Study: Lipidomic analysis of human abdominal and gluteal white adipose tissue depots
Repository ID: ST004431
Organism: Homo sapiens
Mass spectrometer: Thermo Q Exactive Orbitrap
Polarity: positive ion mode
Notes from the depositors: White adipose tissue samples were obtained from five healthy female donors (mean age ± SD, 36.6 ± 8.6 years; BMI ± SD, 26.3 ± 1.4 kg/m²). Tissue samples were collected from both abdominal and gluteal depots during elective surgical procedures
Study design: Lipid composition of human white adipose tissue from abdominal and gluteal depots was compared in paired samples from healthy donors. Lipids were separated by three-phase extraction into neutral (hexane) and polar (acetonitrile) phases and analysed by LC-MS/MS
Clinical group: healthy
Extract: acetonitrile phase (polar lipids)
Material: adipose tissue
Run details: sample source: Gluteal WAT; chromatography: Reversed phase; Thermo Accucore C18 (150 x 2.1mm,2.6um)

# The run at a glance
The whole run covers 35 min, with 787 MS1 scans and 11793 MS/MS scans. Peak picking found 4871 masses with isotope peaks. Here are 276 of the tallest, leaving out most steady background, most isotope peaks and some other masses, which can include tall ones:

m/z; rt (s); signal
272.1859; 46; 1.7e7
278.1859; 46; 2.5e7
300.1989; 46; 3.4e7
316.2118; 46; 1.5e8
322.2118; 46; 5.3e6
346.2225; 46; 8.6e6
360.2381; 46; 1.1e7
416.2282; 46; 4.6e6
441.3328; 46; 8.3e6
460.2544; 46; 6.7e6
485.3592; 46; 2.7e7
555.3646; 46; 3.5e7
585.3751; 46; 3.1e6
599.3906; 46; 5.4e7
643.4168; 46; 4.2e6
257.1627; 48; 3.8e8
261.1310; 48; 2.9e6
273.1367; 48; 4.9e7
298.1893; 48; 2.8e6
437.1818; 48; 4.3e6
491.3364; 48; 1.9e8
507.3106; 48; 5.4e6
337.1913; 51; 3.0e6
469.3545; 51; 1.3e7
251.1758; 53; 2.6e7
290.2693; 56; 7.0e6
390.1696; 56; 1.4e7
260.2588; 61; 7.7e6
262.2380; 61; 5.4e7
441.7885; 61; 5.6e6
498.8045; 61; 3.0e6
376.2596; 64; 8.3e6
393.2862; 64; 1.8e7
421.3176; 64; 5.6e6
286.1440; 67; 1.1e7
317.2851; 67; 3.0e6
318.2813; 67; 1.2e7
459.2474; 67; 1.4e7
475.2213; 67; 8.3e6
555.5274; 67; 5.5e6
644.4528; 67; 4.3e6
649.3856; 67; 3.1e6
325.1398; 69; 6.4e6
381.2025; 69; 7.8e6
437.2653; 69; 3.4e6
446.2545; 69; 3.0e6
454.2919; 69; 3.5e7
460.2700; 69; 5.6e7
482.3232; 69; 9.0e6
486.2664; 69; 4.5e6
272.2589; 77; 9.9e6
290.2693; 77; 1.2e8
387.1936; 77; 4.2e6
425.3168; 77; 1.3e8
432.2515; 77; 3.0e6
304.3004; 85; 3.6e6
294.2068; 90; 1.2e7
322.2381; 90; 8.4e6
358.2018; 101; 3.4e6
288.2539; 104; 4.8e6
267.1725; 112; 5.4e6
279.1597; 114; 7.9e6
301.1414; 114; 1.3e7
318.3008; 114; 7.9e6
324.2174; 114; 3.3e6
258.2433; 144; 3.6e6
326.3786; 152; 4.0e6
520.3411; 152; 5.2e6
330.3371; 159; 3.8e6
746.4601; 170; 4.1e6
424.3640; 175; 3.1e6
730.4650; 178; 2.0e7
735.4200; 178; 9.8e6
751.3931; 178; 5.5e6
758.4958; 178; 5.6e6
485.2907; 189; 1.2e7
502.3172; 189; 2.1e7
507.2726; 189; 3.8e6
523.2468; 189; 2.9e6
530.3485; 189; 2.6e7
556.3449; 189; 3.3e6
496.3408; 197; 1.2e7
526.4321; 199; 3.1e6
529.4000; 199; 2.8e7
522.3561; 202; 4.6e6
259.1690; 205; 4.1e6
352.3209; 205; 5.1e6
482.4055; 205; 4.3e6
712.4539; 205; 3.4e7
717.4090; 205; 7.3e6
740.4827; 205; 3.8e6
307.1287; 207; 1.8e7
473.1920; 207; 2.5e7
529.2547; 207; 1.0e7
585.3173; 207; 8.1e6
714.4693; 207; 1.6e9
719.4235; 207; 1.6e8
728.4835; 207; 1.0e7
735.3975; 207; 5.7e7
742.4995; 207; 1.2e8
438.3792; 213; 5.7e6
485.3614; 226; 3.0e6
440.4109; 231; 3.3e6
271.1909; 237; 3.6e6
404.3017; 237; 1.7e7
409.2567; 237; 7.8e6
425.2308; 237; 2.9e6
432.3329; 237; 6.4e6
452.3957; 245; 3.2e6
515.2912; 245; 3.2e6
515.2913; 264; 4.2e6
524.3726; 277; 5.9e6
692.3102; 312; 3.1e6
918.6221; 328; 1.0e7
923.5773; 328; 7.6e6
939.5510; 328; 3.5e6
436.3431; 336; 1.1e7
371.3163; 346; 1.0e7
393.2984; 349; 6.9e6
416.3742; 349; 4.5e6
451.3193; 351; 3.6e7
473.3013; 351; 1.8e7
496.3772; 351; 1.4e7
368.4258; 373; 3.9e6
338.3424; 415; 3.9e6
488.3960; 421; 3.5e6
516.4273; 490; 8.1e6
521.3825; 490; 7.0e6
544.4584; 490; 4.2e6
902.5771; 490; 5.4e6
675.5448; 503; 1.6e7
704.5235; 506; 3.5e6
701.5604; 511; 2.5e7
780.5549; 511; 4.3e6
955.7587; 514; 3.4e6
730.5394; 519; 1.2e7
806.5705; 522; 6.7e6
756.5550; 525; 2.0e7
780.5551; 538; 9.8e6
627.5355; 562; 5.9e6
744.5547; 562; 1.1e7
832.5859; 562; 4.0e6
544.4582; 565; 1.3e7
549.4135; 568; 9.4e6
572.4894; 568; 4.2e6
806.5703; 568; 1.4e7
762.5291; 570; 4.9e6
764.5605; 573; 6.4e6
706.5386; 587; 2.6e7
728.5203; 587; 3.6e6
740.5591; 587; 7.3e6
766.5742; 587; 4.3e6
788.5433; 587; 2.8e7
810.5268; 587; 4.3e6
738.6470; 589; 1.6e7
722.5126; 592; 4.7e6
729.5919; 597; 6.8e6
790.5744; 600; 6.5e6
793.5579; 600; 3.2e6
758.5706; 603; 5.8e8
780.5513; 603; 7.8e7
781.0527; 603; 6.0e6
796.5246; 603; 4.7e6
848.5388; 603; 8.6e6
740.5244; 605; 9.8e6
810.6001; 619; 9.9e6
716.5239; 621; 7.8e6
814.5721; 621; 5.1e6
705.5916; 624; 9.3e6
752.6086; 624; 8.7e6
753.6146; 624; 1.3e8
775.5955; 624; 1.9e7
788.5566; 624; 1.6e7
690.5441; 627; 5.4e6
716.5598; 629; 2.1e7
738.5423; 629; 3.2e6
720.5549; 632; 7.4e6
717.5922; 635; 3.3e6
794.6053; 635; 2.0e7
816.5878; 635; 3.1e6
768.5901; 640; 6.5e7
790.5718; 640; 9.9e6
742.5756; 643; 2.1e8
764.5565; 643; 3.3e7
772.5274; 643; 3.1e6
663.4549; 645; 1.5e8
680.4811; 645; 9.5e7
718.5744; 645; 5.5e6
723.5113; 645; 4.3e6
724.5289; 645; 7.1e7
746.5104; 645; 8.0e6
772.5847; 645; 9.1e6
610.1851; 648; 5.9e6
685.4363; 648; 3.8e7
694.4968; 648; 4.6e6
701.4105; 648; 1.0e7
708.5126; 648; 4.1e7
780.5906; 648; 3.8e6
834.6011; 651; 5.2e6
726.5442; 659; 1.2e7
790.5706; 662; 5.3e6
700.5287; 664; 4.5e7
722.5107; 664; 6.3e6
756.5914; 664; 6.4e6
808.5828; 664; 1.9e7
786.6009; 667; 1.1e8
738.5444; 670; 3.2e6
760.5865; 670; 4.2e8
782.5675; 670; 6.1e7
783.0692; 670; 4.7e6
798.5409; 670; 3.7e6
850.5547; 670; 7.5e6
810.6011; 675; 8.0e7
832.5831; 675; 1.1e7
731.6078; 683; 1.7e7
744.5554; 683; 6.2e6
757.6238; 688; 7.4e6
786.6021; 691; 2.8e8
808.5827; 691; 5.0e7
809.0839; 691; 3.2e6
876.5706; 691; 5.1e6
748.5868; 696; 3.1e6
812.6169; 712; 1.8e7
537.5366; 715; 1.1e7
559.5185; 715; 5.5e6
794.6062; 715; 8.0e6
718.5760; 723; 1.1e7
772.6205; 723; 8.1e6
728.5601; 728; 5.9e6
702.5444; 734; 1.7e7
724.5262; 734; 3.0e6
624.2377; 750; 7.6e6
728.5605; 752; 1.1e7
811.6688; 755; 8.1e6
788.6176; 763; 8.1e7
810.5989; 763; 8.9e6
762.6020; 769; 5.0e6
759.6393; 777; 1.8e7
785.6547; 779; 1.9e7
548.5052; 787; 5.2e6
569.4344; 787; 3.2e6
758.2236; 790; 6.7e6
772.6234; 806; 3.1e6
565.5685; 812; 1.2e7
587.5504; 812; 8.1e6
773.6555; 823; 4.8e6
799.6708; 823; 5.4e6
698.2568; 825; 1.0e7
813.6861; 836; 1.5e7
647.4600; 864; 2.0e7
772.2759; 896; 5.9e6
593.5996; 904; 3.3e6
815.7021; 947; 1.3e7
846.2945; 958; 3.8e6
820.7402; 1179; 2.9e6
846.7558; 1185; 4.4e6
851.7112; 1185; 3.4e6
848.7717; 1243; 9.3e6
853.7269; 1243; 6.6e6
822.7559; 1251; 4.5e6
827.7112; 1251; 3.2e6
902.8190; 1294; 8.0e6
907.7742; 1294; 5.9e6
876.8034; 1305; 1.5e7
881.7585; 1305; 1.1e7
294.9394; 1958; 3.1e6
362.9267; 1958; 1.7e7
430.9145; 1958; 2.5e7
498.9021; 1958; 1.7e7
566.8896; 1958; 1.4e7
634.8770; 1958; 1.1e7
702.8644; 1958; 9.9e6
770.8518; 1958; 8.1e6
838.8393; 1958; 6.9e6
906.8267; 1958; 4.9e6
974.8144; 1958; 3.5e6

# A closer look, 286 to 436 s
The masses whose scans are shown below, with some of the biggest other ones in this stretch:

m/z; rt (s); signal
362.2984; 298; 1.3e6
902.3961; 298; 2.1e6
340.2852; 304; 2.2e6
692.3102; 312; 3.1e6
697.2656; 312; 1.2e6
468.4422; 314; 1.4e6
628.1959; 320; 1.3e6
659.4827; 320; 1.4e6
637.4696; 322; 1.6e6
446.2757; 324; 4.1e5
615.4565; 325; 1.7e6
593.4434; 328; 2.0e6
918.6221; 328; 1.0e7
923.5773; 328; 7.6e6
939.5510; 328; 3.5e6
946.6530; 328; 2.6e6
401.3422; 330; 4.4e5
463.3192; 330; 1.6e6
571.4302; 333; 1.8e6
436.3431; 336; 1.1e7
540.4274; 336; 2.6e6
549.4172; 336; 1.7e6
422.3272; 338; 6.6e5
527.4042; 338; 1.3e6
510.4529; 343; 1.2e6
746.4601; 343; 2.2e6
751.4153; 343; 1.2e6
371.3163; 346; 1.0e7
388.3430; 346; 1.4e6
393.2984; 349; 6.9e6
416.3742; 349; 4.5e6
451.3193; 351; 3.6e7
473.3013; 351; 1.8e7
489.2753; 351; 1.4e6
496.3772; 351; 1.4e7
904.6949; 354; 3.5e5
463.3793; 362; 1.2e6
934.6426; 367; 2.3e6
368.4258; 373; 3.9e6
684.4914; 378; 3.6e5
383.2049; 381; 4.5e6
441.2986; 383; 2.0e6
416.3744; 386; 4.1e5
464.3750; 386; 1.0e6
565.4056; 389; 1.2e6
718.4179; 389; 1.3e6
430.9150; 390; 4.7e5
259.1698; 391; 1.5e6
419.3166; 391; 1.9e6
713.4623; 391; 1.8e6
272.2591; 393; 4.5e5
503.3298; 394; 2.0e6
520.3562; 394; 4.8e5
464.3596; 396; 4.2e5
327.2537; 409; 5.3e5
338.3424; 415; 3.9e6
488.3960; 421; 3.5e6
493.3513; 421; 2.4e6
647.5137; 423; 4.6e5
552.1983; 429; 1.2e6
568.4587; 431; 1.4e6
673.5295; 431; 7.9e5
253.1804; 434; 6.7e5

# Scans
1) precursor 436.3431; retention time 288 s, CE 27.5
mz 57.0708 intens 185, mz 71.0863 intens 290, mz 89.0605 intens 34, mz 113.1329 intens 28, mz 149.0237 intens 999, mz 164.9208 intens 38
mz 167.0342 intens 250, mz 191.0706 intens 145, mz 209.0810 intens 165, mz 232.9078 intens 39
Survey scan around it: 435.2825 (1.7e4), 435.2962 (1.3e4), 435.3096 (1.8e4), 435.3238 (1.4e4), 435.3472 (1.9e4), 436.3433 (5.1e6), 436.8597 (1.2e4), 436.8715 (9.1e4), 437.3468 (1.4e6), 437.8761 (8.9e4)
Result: Likely formula C26H42O4 ([M+NH4]+, ion C26H46NO4+). Class: Benzene and substituted derivatives.
Candidates for C26H42O4 [M+NH4]+, with the chance of each: 11% Dinonyl phthalate, CCCCCCCCCOC(=O)c1ccccc1C(=O)OCCCCCCCCC | 5% Octyl decyl phthalate, CCCCCCCCCCOC(=O)c1ccccc1C(=O)OCCCCCCCC | 4% 1-O-heptyl 2-O-undecyl benzene-1,2-dicarboxylate, CCCCCCCCCCCOC(=O)c1ccccc1C(=O)OCCCCCCC | 3% bis(2-ethylheptyl) benzene-1,2-dicarboxylate, CCCCCC(CC)COC(=O)c1ccccc1C(=O)OCC(CC)CCCCC | 77% none of these

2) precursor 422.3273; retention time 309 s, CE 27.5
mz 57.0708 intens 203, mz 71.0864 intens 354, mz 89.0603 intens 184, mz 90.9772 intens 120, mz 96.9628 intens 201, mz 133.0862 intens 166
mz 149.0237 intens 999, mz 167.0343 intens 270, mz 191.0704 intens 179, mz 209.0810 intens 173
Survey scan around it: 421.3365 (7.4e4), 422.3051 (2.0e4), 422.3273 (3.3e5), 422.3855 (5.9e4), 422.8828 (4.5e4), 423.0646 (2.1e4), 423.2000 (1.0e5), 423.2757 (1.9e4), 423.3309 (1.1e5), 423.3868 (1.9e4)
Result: Fragments: 167.0343 C8H7O4+, 149.0237 C8H5O3+, 71.0864 C5H11+. Likely formula C25H40O4 ([M+NH4]+, ion C25H44NO4+). Class: Benzene and substituted derivatives.
Candidates for C25H40O4 [M+NH4]+, with the chance of each: 19% 1-O-propyl 4-O-tetradecyl benzene-1,4-dicarboxylate, CCCCCCCCCCCCCCOC(=O)c1ccc(C(=O)OCCC)cc1 | 81% none of these

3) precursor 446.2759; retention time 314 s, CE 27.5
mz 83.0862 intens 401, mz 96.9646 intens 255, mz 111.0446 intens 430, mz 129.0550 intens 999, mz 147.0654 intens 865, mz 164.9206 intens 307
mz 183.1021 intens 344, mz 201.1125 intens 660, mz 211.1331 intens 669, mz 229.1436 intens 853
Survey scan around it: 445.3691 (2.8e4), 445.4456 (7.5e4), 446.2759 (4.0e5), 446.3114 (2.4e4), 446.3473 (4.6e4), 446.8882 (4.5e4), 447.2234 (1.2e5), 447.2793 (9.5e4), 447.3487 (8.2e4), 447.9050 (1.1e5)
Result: Assigned ions: 229.1436 C12H21O4+, 147.0654 C6H11O4+, 129.0550 C6H9O3+. Likely formula C22H36O8 ([M+NH4]+, ion C22H40NO8+).
Candidates for C22H36O8 [M+NH4]+, with the chance of each: 9% O=C1CCCCC(=O)OCCCCOC(=O)CCCCC(=O)OCCCCCCO1 (in silico) | 4% CC1(C)COC(=O)CCCCC(=O)OCC(C)(C)COC(=O)CCCCC(=O)OC1 | 3% O=C1CCCCCCC(=O)OCCCCOC(=O)CCCCC(=O)OCCCCO1 (in silico) | 84% none of these

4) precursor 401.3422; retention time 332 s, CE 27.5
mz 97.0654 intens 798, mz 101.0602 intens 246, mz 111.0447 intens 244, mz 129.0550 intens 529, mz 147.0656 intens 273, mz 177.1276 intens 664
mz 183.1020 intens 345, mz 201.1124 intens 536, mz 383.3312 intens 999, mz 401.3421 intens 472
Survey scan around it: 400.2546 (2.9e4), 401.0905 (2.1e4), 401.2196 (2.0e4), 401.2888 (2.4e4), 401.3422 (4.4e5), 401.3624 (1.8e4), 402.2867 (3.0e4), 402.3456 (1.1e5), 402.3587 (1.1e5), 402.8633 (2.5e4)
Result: Composition C27H45O2+; not identified further. Class: Steroids and steroid derivatives.
Candidates for C27H44O2 [M+H]+, with the chance of each: 25% alfacalcidol, C=C1C(=CC=C2CCCC3(C)C2CCC3C(C)CCCC(C)C)CC(O)CC1O | 11% 7-Dehydrocholesterol 5,6-oxide, CC(C)CCCC(C)C1CCC2C3=CC4OC45CC(O)CCC5(C)C3CCC21C | 10% cholesta-5,7-dien-3beta,25-diol, CC(CCCC(C)(C)O)C1CCC2C3=CC=C4CC(O)CCC4(C)C3CCC21C | 5% CC(C)CCCC(C)C1CCC2C3CC(O)C4=CC(=O)CCC4(C)C3CCC12C | 3% 7-alpha-hydroxy-4-cholesten-3-one, CC(C)CCCC(C)C1CCC2C3C(O)CC4=CC(=O)CCC4(C)C3CCC12C | 46% none of these

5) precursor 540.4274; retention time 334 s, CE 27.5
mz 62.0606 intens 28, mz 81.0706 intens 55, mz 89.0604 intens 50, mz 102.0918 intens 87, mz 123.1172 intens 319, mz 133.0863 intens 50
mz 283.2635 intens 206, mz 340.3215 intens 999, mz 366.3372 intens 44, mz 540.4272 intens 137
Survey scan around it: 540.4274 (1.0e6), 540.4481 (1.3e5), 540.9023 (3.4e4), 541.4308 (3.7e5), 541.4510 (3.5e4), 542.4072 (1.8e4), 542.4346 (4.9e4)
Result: Composition C31H58NO6+; not identified further. Class: Fatty Acyls.

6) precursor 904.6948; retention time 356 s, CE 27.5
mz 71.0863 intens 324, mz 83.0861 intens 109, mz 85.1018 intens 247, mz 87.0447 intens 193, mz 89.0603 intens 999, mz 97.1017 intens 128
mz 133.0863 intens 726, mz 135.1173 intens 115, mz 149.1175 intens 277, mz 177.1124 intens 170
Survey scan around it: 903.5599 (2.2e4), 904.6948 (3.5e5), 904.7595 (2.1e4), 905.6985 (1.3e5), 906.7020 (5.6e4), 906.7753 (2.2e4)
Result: Fragment formulas: 133.0863 C6H13O3+, 89.0603 C4H9O2+, 71.0863 C5H11+. Likely formula C46H94O15 ([M+NH4]+, ion C46H98NO15+). Class: Organooxygen compounds.
Candidates for C46H94O15 [M+NH4]+, with the chance of each: 49% CCCCCCCCCCCCCCCCCCOCCOCCOCCOCCOCCOCCOCCOCCOCCOCCOCCOCCOCCOCCO | 51% none of these

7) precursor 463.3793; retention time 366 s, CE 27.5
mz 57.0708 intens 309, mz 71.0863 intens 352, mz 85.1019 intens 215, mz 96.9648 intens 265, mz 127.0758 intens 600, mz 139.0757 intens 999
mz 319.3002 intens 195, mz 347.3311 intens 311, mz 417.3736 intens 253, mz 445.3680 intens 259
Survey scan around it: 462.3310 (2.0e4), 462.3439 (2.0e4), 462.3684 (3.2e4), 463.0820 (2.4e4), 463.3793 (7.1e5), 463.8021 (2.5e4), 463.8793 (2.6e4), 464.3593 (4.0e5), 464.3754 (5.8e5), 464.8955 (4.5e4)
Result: Composition C29H51O4+; not identified further.

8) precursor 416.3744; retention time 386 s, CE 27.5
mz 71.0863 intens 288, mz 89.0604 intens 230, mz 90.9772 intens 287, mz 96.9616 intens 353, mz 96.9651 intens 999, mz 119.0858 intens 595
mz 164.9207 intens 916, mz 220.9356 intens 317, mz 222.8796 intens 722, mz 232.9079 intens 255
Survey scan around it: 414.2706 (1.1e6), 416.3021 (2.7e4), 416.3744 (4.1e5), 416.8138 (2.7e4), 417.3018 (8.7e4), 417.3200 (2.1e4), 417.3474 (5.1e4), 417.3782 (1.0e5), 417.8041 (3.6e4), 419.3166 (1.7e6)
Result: Fragments: 119.0858 C9H11+, 71.0863 C5H11+. Tentative composition C24H50NO4+. Some main peaks are unassigned, so the spectrum may be mixed.

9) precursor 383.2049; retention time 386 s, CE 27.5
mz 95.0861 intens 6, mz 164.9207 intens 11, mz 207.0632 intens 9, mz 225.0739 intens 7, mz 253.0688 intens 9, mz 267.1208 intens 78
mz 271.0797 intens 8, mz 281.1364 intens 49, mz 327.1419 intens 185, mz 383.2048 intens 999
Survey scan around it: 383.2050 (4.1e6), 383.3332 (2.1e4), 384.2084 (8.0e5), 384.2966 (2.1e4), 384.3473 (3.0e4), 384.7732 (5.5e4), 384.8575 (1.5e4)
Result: Mass differences fit C4H8 to 327.1419. [M+Na]+ of C18H32O7, probably Tributyl citrate, CCCCOC(=O)CC(O)(CC(=O)OCCCC)C(=O)OCCCC. Class: Carboxylic acids and derivatives.
Candidates for C18H32O7 [M+Na]+, with the chance of each: 89% Tributyl citrate, CCCCOC(=O)CC(O)(CC(=O)OCCCC)C(=O)OCCCC | 6% tris(2-methylpropyl) 2-hydroxypropane-1,2,3-tricarboxylate, CC(C)COC(=O)CC(O)(CC(=O)OCC(C)C)C(=O)OCC(C)C | 5% none of these

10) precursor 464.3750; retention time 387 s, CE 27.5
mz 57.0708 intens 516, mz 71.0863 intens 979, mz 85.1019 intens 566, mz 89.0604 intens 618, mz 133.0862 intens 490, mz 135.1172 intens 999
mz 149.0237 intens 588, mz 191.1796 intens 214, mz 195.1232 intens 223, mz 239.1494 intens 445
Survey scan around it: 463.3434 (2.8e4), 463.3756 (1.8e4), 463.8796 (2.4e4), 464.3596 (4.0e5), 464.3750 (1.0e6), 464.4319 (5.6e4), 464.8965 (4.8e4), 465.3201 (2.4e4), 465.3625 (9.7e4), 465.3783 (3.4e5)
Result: Fragments: 135.1172 C10H15+, 71.0863 C5H11+. Tentative composition C28H50NO4+.

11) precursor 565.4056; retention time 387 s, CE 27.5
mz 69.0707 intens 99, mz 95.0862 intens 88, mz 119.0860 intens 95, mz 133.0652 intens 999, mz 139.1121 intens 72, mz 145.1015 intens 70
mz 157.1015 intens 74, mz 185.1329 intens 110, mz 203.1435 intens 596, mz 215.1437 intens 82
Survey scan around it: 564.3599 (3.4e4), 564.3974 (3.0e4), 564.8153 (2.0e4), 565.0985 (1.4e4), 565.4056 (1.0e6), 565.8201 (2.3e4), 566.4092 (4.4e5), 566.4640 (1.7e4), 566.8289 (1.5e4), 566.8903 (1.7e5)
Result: Peaks explained: 203.1435 C14H19O+, 133.0652 C9H9O+. C40H52O2, seen as [M+H]+. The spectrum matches Canthaxanthin (Euglenanone), C1(C=CC(C)=CC=CC(C)=CC=CC=C(C)C=CC=C(C)C=CC2=C(C)C(=O)CCC2(C)C)=C(C)C(=O)CCC1(C)C (MSI level 2).

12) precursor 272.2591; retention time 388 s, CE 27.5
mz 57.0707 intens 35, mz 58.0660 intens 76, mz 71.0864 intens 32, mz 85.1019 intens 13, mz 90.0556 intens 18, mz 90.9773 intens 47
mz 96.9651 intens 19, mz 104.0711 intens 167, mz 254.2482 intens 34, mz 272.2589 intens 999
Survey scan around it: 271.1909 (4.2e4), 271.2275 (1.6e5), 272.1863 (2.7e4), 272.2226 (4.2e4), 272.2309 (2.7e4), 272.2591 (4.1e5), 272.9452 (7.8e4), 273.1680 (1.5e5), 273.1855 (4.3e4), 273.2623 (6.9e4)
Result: Mass differences fit H2O to 254.2482. [M+H]+ of C16H33NO2; probably 2-(Dodecyldimethylammonio)acetate, CCCCCCCCCCCC[N+](C)(C)CC(=O)[O-] or a near isomer.

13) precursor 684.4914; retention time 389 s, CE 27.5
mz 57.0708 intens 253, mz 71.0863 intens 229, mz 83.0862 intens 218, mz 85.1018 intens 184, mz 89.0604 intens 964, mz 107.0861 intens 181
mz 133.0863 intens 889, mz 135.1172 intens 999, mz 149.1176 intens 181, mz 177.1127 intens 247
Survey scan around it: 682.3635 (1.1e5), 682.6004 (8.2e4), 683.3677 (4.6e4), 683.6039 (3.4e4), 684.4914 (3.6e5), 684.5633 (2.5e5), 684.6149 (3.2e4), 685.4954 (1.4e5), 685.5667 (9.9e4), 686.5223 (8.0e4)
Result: Tentative composition C34H70NO12+.
Candidates for C34H66O12 [M+NH4]+, with the chance of each: 35% CC(C)CC(C)(C#CC(C)(CC(C)C)OCCOCCOCCOCCOCCO)OCCOCCOCCOCCOCCO | 65% none of these

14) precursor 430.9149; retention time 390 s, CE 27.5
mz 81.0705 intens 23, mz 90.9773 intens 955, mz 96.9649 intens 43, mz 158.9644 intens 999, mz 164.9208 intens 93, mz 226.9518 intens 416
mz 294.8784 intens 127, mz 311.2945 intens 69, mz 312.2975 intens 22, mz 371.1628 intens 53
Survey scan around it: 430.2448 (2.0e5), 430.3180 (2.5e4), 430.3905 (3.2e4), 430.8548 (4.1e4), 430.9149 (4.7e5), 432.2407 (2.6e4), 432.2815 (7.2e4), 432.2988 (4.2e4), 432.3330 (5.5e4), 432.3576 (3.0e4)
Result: Reads as salt cluster ion.

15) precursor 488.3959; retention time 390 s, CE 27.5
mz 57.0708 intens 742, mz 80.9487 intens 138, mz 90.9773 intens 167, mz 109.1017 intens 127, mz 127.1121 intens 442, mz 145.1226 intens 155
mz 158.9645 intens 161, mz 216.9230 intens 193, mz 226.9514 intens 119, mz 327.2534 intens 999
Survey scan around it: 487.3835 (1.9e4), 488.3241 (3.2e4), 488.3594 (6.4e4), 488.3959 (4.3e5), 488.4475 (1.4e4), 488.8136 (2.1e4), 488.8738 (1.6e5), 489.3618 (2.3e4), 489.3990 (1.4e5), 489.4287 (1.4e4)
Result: Likely formula C27H50O6 ([M+NH4]+, ion C27H54NO6+). Class: Glycerolipids.

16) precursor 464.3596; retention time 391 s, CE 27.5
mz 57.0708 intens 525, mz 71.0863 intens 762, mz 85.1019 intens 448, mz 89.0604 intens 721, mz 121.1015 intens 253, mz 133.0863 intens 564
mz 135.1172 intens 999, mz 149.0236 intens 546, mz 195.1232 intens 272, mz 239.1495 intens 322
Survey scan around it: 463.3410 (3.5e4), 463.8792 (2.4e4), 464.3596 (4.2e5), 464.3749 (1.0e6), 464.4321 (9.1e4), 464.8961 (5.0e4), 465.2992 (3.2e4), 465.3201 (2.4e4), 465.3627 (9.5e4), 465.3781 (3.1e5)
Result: Tentative composition C24H50NO7+. This spectrum alone may not be enough to confirm it. The spectrum may be mixed.
Candidates for C24H46O7 [M+NH4]+, with the chance of each: 48% Tetraethylene glycol di(2-ethylhexanoate), CCCCC(CC)C(=O)OCCOCCOCCOCCOC(=O)C(CC)CCCC | 3% 2-[2-[2-(2-octanoyloxyethoxy)ethoxy]ethoxy]ethyl octanoate, CCCCCCCC(=O)OCCOCCOCCOCCOC(=O)CCCCCCC | 49% none of these

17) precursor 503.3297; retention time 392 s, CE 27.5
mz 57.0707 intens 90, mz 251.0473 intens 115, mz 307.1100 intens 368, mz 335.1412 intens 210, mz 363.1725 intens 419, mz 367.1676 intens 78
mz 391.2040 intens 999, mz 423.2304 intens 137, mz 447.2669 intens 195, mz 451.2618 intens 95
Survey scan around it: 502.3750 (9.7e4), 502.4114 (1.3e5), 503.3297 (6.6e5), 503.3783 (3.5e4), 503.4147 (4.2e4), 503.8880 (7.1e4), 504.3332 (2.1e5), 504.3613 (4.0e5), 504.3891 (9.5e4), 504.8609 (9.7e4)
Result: Mass differences fit C4H8 to 447.2669. Peaks explained: 391.2040 C22H32O4P+, 363.1725 C20H28O4P+. Tentatively bis(2,4-ditert-butylphenyl) ethyl phosphate, CCOP(=O)(Oc1ccc(C(C)(C)C)cc1C(C)(C)C)Oc1ccc(C(C)(C)C)cc1C(C)(C)C (C30H47O4P, [M+H]+). Class: Organic phosphoric acids and derivatives.
Candidates for C30H47O4P [M+H]+, with the chance of each: 66% bis(2,4-ditert-butylphenyl) ethyl phosphate, CCOP(=O)(Oc1ccc(C(C)(C)C)cc1C(C)(C)C)Oc1ccc(C(C)(C)C)cc1C(C)(C)C | 34% none of these

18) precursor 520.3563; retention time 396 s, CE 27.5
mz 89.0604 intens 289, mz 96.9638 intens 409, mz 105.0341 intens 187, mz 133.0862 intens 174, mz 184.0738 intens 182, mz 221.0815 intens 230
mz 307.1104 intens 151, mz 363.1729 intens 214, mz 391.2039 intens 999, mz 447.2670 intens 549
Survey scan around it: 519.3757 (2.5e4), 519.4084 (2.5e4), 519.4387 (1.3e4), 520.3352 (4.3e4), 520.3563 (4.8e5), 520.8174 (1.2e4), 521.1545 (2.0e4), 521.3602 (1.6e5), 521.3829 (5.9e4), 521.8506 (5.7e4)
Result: Appears at about the same time as scan 17, and the two masses fit one molecule, C30H47O4P, as [M+H]+ there and [M+NH4]+ here. That would make the ion C30H51NO4P+.

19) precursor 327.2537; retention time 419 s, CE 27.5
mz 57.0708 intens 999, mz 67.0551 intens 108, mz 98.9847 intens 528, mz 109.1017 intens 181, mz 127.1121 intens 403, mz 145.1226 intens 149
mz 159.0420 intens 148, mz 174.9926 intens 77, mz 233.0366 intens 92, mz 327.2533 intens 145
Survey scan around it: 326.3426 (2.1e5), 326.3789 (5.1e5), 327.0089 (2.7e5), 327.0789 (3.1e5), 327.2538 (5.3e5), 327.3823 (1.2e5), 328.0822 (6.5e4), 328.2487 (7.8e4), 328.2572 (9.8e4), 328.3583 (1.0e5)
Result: Composition C19H35O4+; not identified further. May be an in-source fragment.

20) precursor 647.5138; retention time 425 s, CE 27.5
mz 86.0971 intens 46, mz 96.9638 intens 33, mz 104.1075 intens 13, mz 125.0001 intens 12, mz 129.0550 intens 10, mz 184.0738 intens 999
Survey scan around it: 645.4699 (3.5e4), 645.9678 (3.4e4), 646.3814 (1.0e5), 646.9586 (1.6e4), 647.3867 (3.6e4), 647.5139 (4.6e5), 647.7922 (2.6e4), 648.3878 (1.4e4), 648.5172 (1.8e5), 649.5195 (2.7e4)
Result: sphingomyelin; SM 30:1;O2; C35H71N2O6P; [M+H]+.

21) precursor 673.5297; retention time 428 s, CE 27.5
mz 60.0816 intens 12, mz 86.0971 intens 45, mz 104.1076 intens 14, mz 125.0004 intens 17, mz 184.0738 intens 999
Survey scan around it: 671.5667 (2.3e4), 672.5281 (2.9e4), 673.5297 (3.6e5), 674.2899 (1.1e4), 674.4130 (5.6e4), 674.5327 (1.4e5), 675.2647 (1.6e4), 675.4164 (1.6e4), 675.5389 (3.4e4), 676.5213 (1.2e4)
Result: Lipid: SM 32:2;O2 (C37H73N2O6P, [M+H]+).

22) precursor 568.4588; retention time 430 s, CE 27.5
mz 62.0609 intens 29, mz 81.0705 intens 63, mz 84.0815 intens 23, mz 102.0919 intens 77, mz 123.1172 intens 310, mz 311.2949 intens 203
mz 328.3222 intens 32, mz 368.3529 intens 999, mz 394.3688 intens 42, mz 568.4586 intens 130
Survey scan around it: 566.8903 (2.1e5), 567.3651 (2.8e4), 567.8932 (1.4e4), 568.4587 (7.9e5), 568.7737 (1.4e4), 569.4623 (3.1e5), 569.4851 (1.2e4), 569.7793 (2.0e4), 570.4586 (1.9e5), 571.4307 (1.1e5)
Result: Likely formula C33H61NO6 ([M+H]+, ion C33H62NO6+). Class: Fatty Acyls.
Candidates for C33H61NO6 [M+H]+, with the chance of each: 22% CCCCCCCCCCCCCCCCCC(=O)OCCN1C(C)(C)CC(OC(=O)CCC(=O)O)CC1(C)C (in silico) | 78% none of these

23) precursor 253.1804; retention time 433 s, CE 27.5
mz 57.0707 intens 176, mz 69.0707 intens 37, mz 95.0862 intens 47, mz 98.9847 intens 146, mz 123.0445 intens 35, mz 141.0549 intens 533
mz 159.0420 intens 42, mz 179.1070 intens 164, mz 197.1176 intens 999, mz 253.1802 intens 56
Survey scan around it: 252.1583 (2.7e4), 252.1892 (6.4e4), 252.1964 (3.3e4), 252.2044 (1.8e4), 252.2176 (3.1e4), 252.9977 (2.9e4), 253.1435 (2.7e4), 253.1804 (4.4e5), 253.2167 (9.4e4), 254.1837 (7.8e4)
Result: Fragments: 197.1176 C11H17O3+, 141.0549 C7H9O3+, 57.0707 C4H9+. Composition C15H25O3+; not identified further.

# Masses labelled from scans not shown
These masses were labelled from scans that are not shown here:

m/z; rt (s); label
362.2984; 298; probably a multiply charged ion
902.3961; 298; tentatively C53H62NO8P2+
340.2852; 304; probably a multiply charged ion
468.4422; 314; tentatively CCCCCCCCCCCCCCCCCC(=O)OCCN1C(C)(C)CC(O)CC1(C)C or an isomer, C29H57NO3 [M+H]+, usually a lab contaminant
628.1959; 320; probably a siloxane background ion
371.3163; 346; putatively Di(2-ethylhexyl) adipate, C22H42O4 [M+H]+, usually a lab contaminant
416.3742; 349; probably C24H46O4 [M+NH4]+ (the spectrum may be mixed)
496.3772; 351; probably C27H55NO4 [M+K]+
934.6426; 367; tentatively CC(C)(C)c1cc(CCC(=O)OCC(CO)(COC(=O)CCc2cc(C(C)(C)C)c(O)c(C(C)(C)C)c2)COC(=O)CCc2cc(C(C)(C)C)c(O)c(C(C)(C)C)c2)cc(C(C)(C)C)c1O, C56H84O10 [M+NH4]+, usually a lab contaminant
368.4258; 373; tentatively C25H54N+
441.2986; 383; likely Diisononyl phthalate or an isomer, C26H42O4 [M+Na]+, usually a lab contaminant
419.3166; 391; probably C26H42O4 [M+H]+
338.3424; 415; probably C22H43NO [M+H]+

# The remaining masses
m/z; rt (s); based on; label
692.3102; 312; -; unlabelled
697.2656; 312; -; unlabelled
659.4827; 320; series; likely an ethoxylated polymer, in a series with steps of C2H4O
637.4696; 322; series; likely an ethoxylated polymer, in a series with steps of C2H4O
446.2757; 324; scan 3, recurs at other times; probably C22H36O8 [M+NH4]+ (perhaps background, or a peak's tail)
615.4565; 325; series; likely an ethoxylated polymer, in a series with steps of C2H4O
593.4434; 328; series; likely an ethoxylated polymer, in a series with steps of C2H4O
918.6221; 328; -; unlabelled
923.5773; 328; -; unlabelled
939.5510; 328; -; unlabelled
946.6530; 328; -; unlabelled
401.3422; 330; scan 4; C27H45O2+
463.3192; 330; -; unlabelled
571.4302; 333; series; likely an ethoxylated polymer, in a series with steps of C2H4O
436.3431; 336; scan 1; probably C26H42O4 [M+NH4]+
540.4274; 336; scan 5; C31H58NO6+
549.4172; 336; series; likely an ethoxylated polymer, in a series with steps of C2H4O
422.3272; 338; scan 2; probably C25H40O4 [M+NH4]+
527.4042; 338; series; likely an ethoxylated polymer, in a series with steps of C2H4O
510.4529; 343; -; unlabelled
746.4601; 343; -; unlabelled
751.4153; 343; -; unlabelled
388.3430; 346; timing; probably [M+NH4]+ of the molecule that gives 371.3163 (putatively Di(2-ethylhexyl) adipate), usually a lab contaminant
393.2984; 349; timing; probably [M+Na]+ of the molecule that gives 371.3163 (putatively Di(2-ethylhexyl) adipate), usually a lab contaminant
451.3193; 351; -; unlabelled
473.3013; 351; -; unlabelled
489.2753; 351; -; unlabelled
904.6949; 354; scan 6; probably C46H94O15 [M+NH4]+, in a PEG-type series, so probably a contaminant
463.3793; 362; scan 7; C29H51O4+
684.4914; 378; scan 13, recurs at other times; tentatively C34H70NO12+ (perhaps background, or a peak's tail)
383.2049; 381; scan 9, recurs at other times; likely Tributyl citrate, C18H32O7 [M+Na]+, usually a lab contaminant (perhaps background, or a peak's tail)
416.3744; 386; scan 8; tentatively C24H50NO4+ (the spectrum may be mixed)
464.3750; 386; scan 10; tentatively C28H50NO4+
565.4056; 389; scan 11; putatively Canthaxanthin (Euglenanone), C40H52O2 [M+H]+
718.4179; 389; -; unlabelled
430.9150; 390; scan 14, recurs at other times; probably a salt cluster ion (perhaps background, or a peak's tail)
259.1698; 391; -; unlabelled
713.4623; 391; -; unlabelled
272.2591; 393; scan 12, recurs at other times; likely 2-(Dodecyldimethylammonio)acetate or an isomer, C16H33NO2 [M+H]+, usually a lab contaminant (perhaps background, or a peak's tail)
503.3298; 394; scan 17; tentatively bis(2,4-ditert-butylphenyl) ethyl phosphate, C30H47O4P [M+H]+, usually a lab contaminant
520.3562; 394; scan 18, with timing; probably [M+NH4]+ of the molecule that gives 503.3298 (tentatively bis(2,4-ditert-butylphenyl) ethyl phosphate), usually a lab contaminant
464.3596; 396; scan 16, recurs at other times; tentatively C24H50NO7+ (the spectrum may be mixed) (perhaps background, or a peak's tail)
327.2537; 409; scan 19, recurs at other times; probably C19H35O4+ (perhaps background, or a peak's tail)
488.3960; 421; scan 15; probably C27H50O6 [M+NH4]+
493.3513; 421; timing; probably [M+Na]+ of the molecule that gives 488.3960 (C27H50O6)
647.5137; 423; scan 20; SM 30:1;O2, C35H71N2O6P [M+H]+
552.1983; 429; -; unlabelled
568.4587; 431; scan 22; probably C33H61NO6 [M+H]+
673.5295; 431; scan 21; SM 32:2;O2, C37H73N2O6P [M+H]+
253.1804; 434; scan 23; C15H25O3+

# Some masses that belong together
- At 346 s, 3 masses probably come from one molecule, putatively Di(2-ethylhexyl) adipate (C22H42O4), usually a lab contaminant: 371.3163 [M+H]+, 393.2984 [M+Na]+ and 388.3430 [M+NH4]+.
- At 394 s, 2 masses probably come from one molecule, tentatively bis(2,4-ditert-butylphenyl) ethyl phosphate (C30H47O4P), usually a lab contaminant: 503.3298 [M+H]+ and 520.3562 [M+NH4]+.
- At 421 s, 2 masses probably come from one molecule, C27H50O6: 488.3960 [M+NH4]+ and 493.3513 [M+Na]+.